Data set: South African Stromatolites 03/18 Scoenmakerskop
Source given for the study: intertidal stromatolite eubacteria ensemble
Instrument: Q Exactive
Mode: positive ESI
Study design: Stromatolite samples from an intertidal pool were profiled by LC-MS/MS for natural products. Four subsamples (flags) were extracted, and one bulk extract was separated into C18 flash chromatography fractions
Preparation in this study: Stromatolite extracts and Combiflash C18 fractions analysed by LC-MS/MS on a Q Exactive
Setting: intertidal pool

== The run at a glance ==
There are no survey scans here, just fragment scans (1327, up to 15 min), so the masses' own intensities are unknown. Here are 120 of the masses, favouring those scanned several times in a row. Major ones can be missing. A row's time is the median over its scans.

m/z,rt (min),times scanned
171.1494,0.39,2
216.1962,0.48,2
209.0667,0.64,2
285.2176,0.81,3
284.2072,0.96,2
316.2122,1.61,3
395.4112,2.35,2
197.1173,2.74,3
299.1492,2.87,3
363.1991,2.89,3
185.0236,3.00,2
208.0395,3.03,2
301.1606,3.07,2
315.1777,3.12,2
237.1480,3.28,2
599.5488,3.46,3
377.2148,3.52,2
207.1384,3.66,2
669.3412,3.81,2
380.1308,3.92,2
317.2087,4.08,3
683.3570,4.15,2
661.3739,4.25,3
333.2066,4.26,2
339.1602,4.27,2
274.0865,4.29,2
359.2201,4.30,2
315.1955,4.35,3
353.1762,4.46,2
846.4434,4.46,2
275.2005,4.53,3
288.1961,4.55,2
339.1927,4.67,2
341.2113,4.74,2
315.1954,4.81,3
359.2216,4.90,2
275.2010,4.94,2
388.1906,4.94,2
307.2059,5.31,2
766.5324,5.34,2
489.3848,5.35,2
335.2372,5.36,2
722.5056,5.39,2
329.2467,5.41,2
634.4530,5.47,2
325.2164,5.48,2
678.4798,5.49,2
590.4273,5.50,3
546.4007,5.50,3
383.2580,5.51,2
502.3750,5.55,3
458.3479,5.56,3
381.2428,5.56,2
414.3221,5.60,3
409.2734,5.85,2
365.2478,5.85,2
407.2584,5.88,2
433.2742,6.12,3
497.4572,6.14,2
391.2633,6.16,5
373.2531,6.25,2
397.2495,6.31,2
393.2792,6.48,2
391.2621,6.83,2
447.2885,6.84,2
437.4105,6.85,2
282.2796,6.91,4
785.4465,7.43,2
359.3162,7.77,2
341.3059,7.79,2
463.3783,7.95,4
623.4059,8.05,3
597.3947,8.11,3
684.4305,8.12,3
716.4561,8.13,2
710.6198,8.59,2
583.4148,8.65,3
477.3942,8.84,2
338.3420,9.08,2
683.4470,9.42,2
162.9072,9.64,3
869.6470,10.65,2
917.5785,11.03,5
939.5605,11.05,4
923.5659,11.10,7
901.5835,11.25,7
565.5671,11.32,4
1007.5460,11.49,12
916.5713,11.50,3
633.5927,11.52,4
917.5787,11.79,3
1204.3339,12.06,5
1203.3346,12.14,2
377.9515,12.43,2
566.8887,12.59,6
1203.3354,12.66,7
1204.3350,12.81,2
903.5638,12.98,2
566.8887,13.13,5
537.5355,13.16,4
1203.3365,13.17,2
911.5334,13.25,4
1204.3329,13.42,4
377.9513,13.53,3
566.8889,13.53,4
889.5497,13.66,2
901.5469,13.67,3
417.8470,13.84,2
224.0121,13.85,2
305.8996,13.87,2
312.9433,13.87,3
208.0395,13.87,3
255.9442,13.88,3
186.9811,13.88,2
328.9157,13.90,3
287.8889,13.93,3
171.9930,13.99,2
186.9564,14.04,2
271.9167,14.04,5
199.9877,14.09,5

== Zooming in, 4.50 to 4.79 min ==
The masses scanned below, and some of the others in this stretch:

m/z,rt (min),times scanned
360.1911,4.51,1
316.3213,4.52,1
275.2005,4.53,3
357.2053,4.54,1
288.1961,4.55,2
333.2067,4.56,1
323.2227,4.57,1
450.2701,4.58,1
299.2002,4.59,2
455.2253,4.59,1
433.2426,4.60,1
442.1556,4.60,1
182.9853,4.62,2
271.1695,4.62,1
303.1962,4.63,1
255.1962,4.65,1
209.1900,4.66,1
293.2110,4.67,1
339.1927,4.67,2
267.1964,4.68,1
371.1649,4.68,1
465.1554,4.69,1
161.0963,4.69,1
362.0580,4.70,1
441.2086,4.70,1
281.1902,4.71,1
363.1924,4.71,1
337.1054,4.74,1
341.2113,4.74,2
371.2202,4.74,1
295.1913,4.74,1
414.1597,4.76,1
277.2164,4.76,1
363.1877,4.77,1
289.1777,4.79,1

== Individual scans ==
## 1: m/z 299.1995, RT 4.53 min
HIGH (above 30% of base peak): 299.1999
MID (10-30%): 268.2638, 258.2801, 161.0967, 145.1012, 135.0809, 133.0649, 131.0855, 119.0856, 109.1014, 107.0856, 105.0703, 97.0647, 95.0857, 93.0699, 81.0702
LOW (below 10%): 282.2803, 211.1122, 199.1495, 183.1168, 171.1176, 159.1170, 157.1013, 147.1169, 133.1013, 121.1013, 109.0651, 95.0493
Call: By mass alone: 171.1176 C13H15+, 159.1170 C12H15+, 157.1013 C12H13+, 147.1169 C11H15+, 145.1012 C11H13+, 135.0809 C9H11O+, 133.1013 C10H13+, 131.0855 C10H11+, 121.1013 C9H13+, 119.0856 C9H11+, 109.1014 C8H13+, 109.0651 C7H9O+, 107.0856 C8H11+, 105.0703 C8H9+, 97.0647 C6H9O+, 95.0857 C7H11+, 95.0493 C6H7O+, 93.0699 C7H9+, 81.0702 C6H9+. Formula: undetermined. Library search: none.

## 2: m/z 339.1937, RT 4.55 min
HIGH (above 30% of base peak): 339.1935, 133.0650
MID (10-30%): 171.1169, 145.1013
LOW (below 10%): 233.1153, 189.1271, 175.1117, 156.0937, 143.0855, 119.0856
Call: Composition C20H28NaO3+; not identified further. This ion alone may not settle the call. Estimated probability 0.96.
Assigned peaks: 119.0856 C9H11+; 133.0650 C9H9O+; 143.0855 C11H11+ (loss of C9H17NaO3); 145.1013 C11H13+ (loss of C9H15NaO3); 156.0937 C12H12+•; 171.1169 C13H15+ (loss of C7H13NaO3); 175.1117 C12H15O+ (loss of C8H13NaO2); 189.1271 C13H17O+ (loss of C7H11NaO2); 233.1153 C12H18NaO3+ (loss of C8H10); 339.1935 precursor

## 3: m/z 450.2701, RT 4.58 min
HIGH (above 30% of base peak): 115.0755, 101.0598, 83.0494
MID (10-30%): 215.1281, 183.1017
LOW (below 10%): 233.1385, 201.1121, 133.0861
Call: Likely formula C21H36O9 ([M+NH4]+, ion C21H40NO9+). Estimated probability 0.99.
Assigned peaks: 83.0494 C5H7O+; 101.0598 C5H9O2+; 115.0755 C6H11O2+; 133.0861 C6H13O3+; 183.1017 C10H15O3+; 201.1121 C10H17O4+; 215.1281 C11H19O4+; 233.1385 C11H21O5+

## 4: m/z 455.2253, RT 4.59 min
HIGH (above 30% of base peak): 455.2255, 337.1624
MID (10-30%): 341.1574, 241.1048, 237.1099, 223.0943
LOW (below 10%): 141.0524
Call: Elutes with scan 3, and the two masses fit one molecule, C21H36O9, as [M+NH4]+ there and [M+Na]+ here. That would make the ion C21H36NaO9+.
Assigned peaks: 141.0524 C5H10NaO3+; 223.0943 C10H16NaO4+; 237.1099 C11H18NaO4+; 241.1048 C10H18NaO5+; 337.1624 C16H26NaO6+ (loss of C5H10O3); 341.1574 C15H26NaO7+ (loss of C6H10O2); 455.2255 precursor

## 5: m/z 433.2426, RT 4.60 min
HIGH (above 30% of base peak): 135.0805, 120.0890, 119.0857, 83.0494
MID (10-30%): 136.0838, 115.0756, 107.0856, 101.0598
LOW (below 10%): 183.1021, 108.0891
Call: Likely formula C21H36O9 ([M+H]+, ion C21H37O9+). This ion alone may not settle the call. Estimated probability 0.88.
Assigned peaks: 83.0494 C5H7O+; 101.0598 C5H9O2+; 107.0856 C8H11+; 115.0756 C6H11O2+; 119.0857 C9H11+; 135.0805 C9H11O+; 183.1021 C10H15O3+

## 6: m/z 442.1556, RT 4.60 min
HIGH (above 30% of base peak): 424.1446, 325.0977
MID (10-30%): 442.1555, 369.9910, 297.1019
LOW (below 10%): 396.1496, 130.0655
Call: Ion formula probably C29H20N3O2+. Estimated probability 0.78.
Ranked candidates for C29H19N3O2 [M+H]+: Malasseziacitrin, O=C1OC2C(=C1c1c[nH]c3ccccc13)c1c([nH]c3ccccc13)C2c1c[nH]c2ccccc12 (29%); other (71%)
Assigned peaks: 130.0655 C9H8N+; 297.1019 C20H13N2O+ (loss of C9H7NO); 325.0977 C21H13N2O2+ (loss of C8H7N); 396.1496 C28H18N3+ (loss of CH2O2); 424.1446 C29H18N3O+ (loss of H2O); 442.1555 precursor

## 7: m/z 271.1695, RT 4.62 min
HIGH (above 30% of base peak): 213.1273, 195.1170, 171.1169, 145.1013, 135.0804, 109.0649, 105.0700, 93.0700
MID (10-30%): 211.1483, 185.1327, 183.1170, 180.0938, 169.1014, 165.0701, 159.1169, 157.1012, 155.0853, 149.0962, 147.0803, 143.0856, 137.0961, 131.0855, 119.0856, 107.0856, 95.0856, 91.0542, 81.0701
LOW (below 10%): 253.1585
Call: Composition C18H23O2+; not identified further. Estimated probability 0.99.
Assigned peaks: 81.0701 C6H9+ (loss of C12H14O2); 91.0542 C7H7+ (loss of C11H16O2); 93.0700 C7H9+ (loss of C11H14O2); 95.0856 C7H11+ (loss of C11H12O2); 105.0700 C8H9+ (loss of C10H14O2); 107.0856 C8H11+ (loss of C10H12O2); 109.0649 C7H9O+ (loss of C11H14O); 119.0856 C9H11+ (loss of C9H12O2); 131.0855 C10H11+ (loss of C8H12O2); 135.0804 C9H11O+ (loss of C9H12O); 137.0961 C9H13O+ (loss of C9H10O); 143.0856 C11H11+ (loss of C7H12O2); 145.1013 C11H13+ (loss of C7H10O2); 147.0803 C10H11O+ (loss of C8H12O); 149.0962 C10H13O+ (loss of C8H10O); 155.0853 C12H11+ (loss of C6H12O2); 157.1012 C12H13+ (loss of C6H10O2); 159.1169 C12H15+ (loss of C6H8O2); 169.1014 C13H13+ (loss of C5H10O2); 171.1169 C13H15+ (loss of C5H8O2); 180.0938 C14H12+•; 183.1170 C14H15+ (loss of C4H8O2); 185.1327 C14H17+ (loss of C4H6O2); 195.1170 C15H15+ (loss of C3H8O2); 211.1483 C16H19+ (loss of C2H4O2); 213.1273 C15H17O+ (loss of C3H6O); 253.1585 C18H21O+ (loss of H2O)

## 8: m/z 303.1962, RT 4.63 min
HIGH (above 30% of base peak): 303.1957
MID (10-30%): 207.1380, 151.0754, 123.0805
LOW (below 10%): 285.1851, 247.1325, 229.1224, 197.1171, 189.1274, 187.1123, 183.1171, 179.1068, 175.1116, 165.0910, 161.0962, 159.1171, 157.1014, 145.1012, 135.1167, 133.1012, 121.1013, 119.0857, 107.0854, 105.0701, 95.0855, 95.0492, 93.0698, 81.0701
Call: Composition C19H27O3+; not identified further. Estimated probability 1.00.
Assigned peaks: 81.0701 C6H9+; 93.0698 C7H9+; 95.0492 C6H7O+; 95.0855 C7H11+; 105.0701 C8H9+ (loss of C11H18O3); 107.0854 C8H11+ (loss of C11H16O3); 119.0857 C9H11+ (loss of C10H16O3); 121.1013 C9H13+ (loss of C10H14O3); 123.0805 C8H11O+ (loss of C11H16O2); 133.1012 C10H13+ (loss of C9H14O3); 135.1167 C10H15+ (loss of C9H12O3); 145.1012 C11H13+ (loss of C8H14O3); 151.0754 C9H11O2+ (loss of C10H16O); 157.1014 C12H13+ (loss of C7H14O3); 159.1171 C12H15+ (loss of C7H12O3); 161.0962 C11H13O+ (loss of C8H14O2); 165.0910 C10H13O2+ (loss of C9H14O); 175.1116 C12H15O+ (loss of C7H12O2); 179.1068 C11H15O2+ (loss of C8H12O); 183.1171 C14H15+ (loss of C5H12O3); 187.1123 C13H15O+ (loss of C6H12O2); 189.1274 C13H17O+ (loss of C6H10O2); 197.1171 C11H17O3+ (loss of C8H10); 207.1380 C13H19O2+ (loss of C6H8O); 229.1224 C15H17O2+ (loss of C4H10O); 247.1325 C15H19O3+ (loss of C4H8); 285.1851 C19H25O2+ (loss of H2O); 303.1957 precursor

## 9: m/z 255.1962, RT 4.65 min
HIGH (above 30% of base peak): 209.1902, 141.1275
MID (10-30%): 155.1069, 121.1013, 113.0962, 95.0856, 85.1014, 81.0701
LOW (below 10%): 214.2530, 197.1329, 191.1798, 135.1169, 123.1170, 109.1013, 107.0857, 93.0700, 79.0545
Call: Composition C15H27O3+; not identified further. Estimated probability 1.00.
Assigned peaks: 79.0545 C6H7+ (loss of C9H20O3); 81.0701 C6H9+ (loss of C9H18O3); 85.1014 C6H13+ (loss of C9H14O3); 93.0700 C7H9+ (loss of C8H18O3); 95.0856 C7H11+ (loss of C8H16O3); 107.0857 C8H11+ (loss of C7H16O3); 109.1013 C8H13+ (loss of C7H14O3); 113.0962 C7H13O+ (loss of C8H14O2); 121.1013 C9H13+ (loss of C6H14O3); 123.1170 C9H15+ (loss of C6H12O3); 135.1169 C10H15+ (loss of C5H12O3); 141.1275 C9H17O+ (loss of C6H10O2); 155.1069 C9H15O2+ (loss of C6H12O); 191.1798 C14H23+ (loss of CH2O2 + H2O); 209.1902 C14H25O+ (loss of CH2O2)

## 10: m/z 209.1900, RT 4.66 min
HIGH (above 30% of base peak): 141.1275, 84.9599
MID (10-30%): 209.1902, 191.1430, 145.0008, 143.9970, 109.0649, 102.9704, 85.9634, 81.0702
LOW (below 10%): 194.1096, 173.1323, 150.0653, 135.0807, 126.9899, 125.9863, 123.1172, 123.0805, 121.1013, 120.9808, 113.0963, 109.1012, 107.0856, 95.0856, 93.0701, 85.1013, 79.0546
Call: Ion formula probably C14H25O+. Much of the strong signal is not assigned to this ion.

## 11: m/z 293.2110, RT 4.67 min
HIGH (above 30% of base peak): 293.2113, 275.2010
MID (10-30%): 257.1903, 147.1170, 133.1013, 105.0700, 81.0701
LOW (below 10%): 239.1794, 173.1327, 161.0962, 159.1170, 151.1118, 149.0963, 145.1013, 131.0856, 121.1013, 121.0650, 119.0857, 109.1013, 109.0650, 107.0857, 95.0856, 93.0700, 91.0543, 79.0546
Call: Likely formula C18H28O3 ([M+H]+, ion C18H29O3+). Estimated probability 0.84.
Ranked candidates for C18H28O3 [M+H]+: 10-OPDA, CCC=CCC1C=CC(=O)C1CCCCCCCC(=O)O (11%); 8-[3-oxo-2-[(E)-pent-2-enyl]cyclopenten-1-yl]octanoic acid, CCC=CCC1=C(CCCCCCCC(=O)O)CCC1=O (11%); other (78%)
Assigned peaks: 79.0546 C6H7+; 81.0701 C6H9+; 91.0543 C7H7+; 93.0700 C7H9+; 95.0856 C7H11+ (loss of C11H18O3); 105.0700 C8H9+ (loss of C10H20O3); 107.0857 C8H11+ (loss of C10H18O3); 109.0650 C7H9O+ (loss of C11H20O2); 109.1013 C8H13+ (loss of C10H16O3); 119.0857 C9H11+ (loss of C9H18O3); 121.0650 C8H9O+ (loss of C10H20O2); 121.1013 C9H13+ (loss of C9H16O3); 131.0856 C10H11+ (loss of C8H18O3); 133.1013 C10H13+ (loss of C8H16O3); 145.1013 C11H13+ (loss of C7H16O3); 147.1170 C11H15+ (loss of C7H14O3); 149.0963 C10H13O+ (loss of C8H16O2); 151.1118 C10H15O+ (loss of C8H14O2); 159.1170 C12H15+ (loss of C6H14O3); 161.0962 C11H13O+ (loss of C7H16O2); 173.1327 C13H17+ (loss of C5H12O3); 239.1794 C18H23+ (loss of 3 H2O); 257.1903 C18H25O+ (loss of 2 H2O); 275.2010 C18H27O2+ (loss of H2O); 293.2113 precursor

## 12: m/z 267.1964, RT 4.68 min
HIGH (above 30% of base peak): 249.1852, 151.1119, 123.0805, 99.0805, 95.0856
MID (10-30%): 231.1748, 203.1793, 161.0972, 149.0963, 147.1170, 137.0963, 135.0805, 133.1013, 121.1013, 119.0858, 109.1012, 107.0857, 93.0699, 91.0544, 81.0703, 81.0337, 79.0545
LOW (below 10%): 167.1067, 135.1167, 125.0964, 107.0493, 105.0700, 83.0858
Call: Level 3: related to FA 18:2;O, with -C2H6 (-30.0470 Da). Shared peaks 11, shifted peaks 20. That gives C16H26O3 ([M+H]+). Treat the relationship as a lead only.
Assigned peaks: 79.0545 C6H7+ (loss of C10H20O3); 81.0337 C5H5O+ (loss of C11H22O2); 81.0703 C6H9+ (loss of C10H18O3); 83.0858 C6H11+ (loss of C10H16O3); 91.0544 C7H7+ (loss of C9H20O3); 93.0699 C7H9+ (loss of C9H18O3); 95.0856 C7H11+ (loss of C9H16O3); 99.0805 C6H11O+ (loss of C10H16O2); 105.0700 C8H9+ (loss of C8H18O3); 107.0857 C8H11+ (loss of C8H16O3); 109.1012 C8H13+ (loss of C8H14O3); 119.0858 C9H11+ (loss of C7H16O3); 121.1013 C9H13+ (loss of C7H14O3); 123.0805 C8H11O+ (loss of C8H16O2); 133.1013 C10H13+ (loss of C6H14O3); 135.0805 C9H11O+ (loss of C7H16O2); 135.1167 C10H15+ (loss of C6H12O3); 137.0963 C9H13O+ (loss of C7H14O2); 147.1170 C11H15+ (loss of C5H12O3); 149.0963 C10H13O+ (loss of C6H14O2); 151.1119 C10H15O+ (loss of C6H12O2); 203.1793 C15H23+ (loss of CH2O2 + H2O); 231.1748 C16H23O+ (loss of 2 H2O); 249.1852 C16H25O2+ (loss of H2O)

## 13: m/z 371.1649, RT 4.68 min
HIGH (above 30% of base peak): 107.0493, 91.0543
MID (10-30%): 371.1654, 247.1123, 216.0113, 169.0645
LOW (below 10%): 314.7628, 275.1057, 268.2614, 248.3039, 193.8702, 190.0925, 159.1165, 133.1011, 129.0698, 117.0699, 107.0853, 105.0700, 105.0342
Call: Ion formula probably C25H23O3+. Estimated probability 0.55.
Assigned peaks: 91.0543 C7H7+; 105.0342 C7H5O+; 105.0700 C8H9+; 107.0493 C7H7O+; 107.0853 C8H11+; 117.0699 C9H9+; 129.0698 C10H9+; 133.1011 C10H13+; 159.1165 C12H15+; 169.0645 C12H9O+; 247.1123 C18H15O+ (loss of C7H8O2); 371.1654 precursor

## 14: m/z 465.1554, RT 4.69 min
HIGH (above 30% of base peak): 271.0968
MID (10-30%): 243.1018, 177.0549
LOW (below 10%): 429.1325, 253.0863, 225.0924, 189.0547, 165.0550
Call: Ion formula probably C26H25O8+. Estimated probability 0.68.
Assigned peaks: 165.0550 C9H9O3+; 177.0549 C10H9O3+; 189.0547 C11H9O3+; 243.1018 C15H15O3+; 253.0863 C16H13O3+; 271.0968 C16H15O4+ (loss of C10H10O4); 429.1325 C26H21O6+ (loss of 2 H2O)

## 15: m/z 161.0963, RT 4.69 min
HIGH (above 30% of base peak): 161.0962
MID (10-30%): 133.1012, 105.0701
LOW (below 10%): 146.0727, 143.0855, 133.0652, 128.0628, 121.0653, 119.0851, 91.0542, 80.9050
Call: Composition C11H13O+; not identified further. Estimated probability 1.00.
Assigned peaks: 91.0542 C7H7+ (loss of C4H6O); 105.0701 C8H9+ (loss of C3H4O); 119.0851 C9H11+ (loss of C2H2O); 121.0653 C8H9O+ (loss of C3H4); 128.0628 C10H8+•; 133.0652 C9H9O+ (loss of C2H4); 133.1012 C10H13+ (loss of CO); 143.0855 C11H11+ (loss of H2O); 146.0727 C10H10O+•; 161.0962 precursor

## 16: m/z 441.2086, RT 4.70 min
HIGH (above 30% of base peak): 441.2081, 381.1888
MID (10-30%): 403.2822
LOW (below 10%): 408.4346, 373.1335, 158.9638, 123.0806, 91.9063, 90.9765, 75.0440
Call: Losses from the precursor: C2H4O2 to 381.1888. By mass alone: 123.0806 C8H11O+, 75.0440 C3H7O2+. Formula: undetermined. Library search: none.

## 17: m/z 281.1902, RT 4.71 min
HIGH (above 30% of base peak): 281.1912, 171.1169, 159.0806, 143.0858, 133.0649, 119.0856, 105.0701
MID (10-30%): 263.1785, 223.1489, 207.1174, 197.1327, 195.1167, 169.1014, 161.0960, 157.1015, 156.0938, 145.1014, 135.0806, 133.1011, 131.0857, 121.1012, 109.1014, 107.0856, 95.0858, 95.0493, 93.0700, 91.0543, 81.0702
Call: Composition C20H25O+; not identified further. Estimated probability 1.00.
Assigned peaks: 81.0702 C6H9+; 91.0543 C7H7+ (loss of C13H18O); 93.0700 C7H9+ (loss of C13H16O); 95.0493 C6H7O+ (loss of C14H18); 95.0858 C7H11+ (loss of C13H14O); 105.0701 C8H9+ (loss of C12H16O); 107.0856 C8H11+ (loss of C12H14O); 109.1014 C8H13+ (loss of C12H12O); 119.0856 C9H11+ (loss of C11H14O); 121.1012 C9H13+ (loss of C11H12O); 131.0857 C10H11+ (loss of C10H14O); 133.0649 C9H9O+ (loss of C11H16); 133.1011 C10H13+ (loss of C10H12O); 135.0806 C9H11O+ (loss of C11H14); 143.0858 C11H11+ (loss of C9H14O); 145.1014 C11H13+ (loss of C9H12O); 156.0938 C12H12+•; 157.1015 C12H13+ (loss of C8H12O); 159.0806 C11H11O+ (loss of C9H14); 161.0960 C11H13O+ (loss of C9H12); 169.1014 C13H13+ (loss of C7H12O); 171.1169 C13H15+ (loss of C7H10O); 195.1167 C15H15+ (loss of C5H10O); 197.1327 C15H17+ (loss of C5H8O); 207.1174 C16H15+ (loss of C4H10O); 223.1489 C17H19+ (loss of C3H6O); 281.1912 precursor

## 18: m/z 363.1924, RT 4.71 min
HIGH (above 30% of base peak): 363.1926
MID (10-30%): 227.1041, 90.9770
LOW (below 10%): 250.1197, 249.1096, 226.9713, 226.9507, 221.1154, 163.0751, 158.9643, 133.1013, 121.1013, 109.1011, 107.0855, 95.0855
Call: By mass alone: 133.1013 C10H13+, 121.1013 C9H13+, 109.1011 C8H13+, 107.0855 C8H11+, 95.0855 C7H11+. Formula: undetermined. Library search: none.

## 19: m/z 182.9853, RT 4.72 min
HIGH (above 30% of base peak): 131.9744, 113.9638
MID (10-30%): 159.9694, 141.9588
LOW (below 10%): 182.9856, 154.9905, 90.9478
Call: Likely inorganic or metal-containing ion. Estimated probability 0.80.

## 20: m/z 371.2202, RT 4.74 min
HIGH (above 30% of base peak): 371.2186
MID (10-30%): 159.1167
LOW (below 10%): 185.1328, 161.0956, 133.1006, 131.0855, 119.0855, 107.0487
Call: Ion formula probably C21H32NaO4+. Estimated probability 0.81.
Assigned peaks: 107.0487 C7H7O+; 119.0855 C9H11+; 131.0855 C10H11+; 133.1006 C10H13+; 159.1167 C12H15+; 161.0956 C11H13O+; 185.1328 C14H17+ (loss of C7H15NaO4); 371.2186 precursor

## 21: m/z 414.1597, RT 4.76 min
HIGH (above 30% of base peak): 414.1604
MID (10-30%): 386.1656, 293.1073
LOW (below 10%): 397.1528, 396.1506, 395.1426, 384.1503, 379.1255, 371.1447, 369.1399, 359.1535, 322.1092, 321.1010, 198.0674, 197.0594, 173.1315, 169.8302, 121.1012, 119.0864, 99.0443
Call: Losses from the precursor: CO to 386.1656. By mass alone: 121.1012 C9H13+, 99.0443 C5H7O2+. Ranked ion formulas (unconfirmed): C19H30NO5P2+ 0.20. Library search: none.

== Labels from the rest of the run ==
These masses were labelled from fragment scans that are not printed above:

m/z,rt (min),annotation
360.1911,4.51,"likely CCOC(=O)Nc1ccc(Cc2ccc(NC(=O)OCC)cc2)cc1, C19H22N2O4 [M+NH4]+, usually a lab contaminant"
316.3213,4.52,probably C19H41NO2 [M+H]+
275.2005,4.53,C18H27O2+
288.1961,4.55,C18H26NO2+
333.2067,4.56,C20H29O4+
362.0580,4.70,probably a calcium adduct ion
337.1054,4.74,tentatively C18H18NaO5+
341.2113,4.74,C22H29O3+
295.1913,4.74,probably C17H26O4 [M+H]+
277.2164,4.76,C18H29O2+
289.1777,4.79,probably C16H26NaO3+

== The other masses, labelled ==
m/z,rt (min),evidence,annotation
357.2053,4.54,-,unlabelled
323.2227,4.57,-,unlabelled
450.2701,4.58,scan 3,probably C21H36O9 [M+NH4]+
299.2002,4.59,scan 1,unlabelled
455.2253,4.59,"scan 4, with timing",probably [M+Na]+ of the molecule that gives 433.2426 (C21H36O9)
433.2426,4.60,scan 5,probably C21H36O9 [M+H]+
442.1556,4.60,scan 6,tentatively C29H20N3O2+
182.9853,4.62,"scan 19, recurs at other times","probably an inorganic or metal-containing ion (perhaps background, or a peak's tail)"
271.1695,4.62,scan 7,C18H23O2+
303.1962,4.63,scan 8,C19H27O3+
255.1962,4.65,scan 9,C15H27O3+
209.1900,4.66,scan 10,tentatively C14H25O+ (the spectrum may be mixed)
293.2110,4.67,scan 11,probably C18H28O3 [M+H]+
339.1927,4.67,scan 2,probably C20H28NaO3+
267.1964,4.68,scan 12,probably C16H26O3 [M+H]+
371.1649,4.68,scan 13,tentatively C25H23O3+
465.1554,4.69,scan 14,tentatively C26H25O8+
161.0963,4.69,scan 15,C11H13O+
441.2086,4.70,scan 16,unlabelled
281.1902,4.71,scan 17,C20H25O+
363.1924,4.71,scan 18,unlabelled
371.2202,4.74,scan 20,tentatively C21H32NaO4+
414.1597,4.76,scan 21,unlabelled
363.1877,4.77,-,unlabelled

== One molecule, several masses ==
- At 4.60 min, 2 masses probably come from one molecule, C21H36O9: 433.2426 [M+H]+ and 455.2253 [M+Na]+.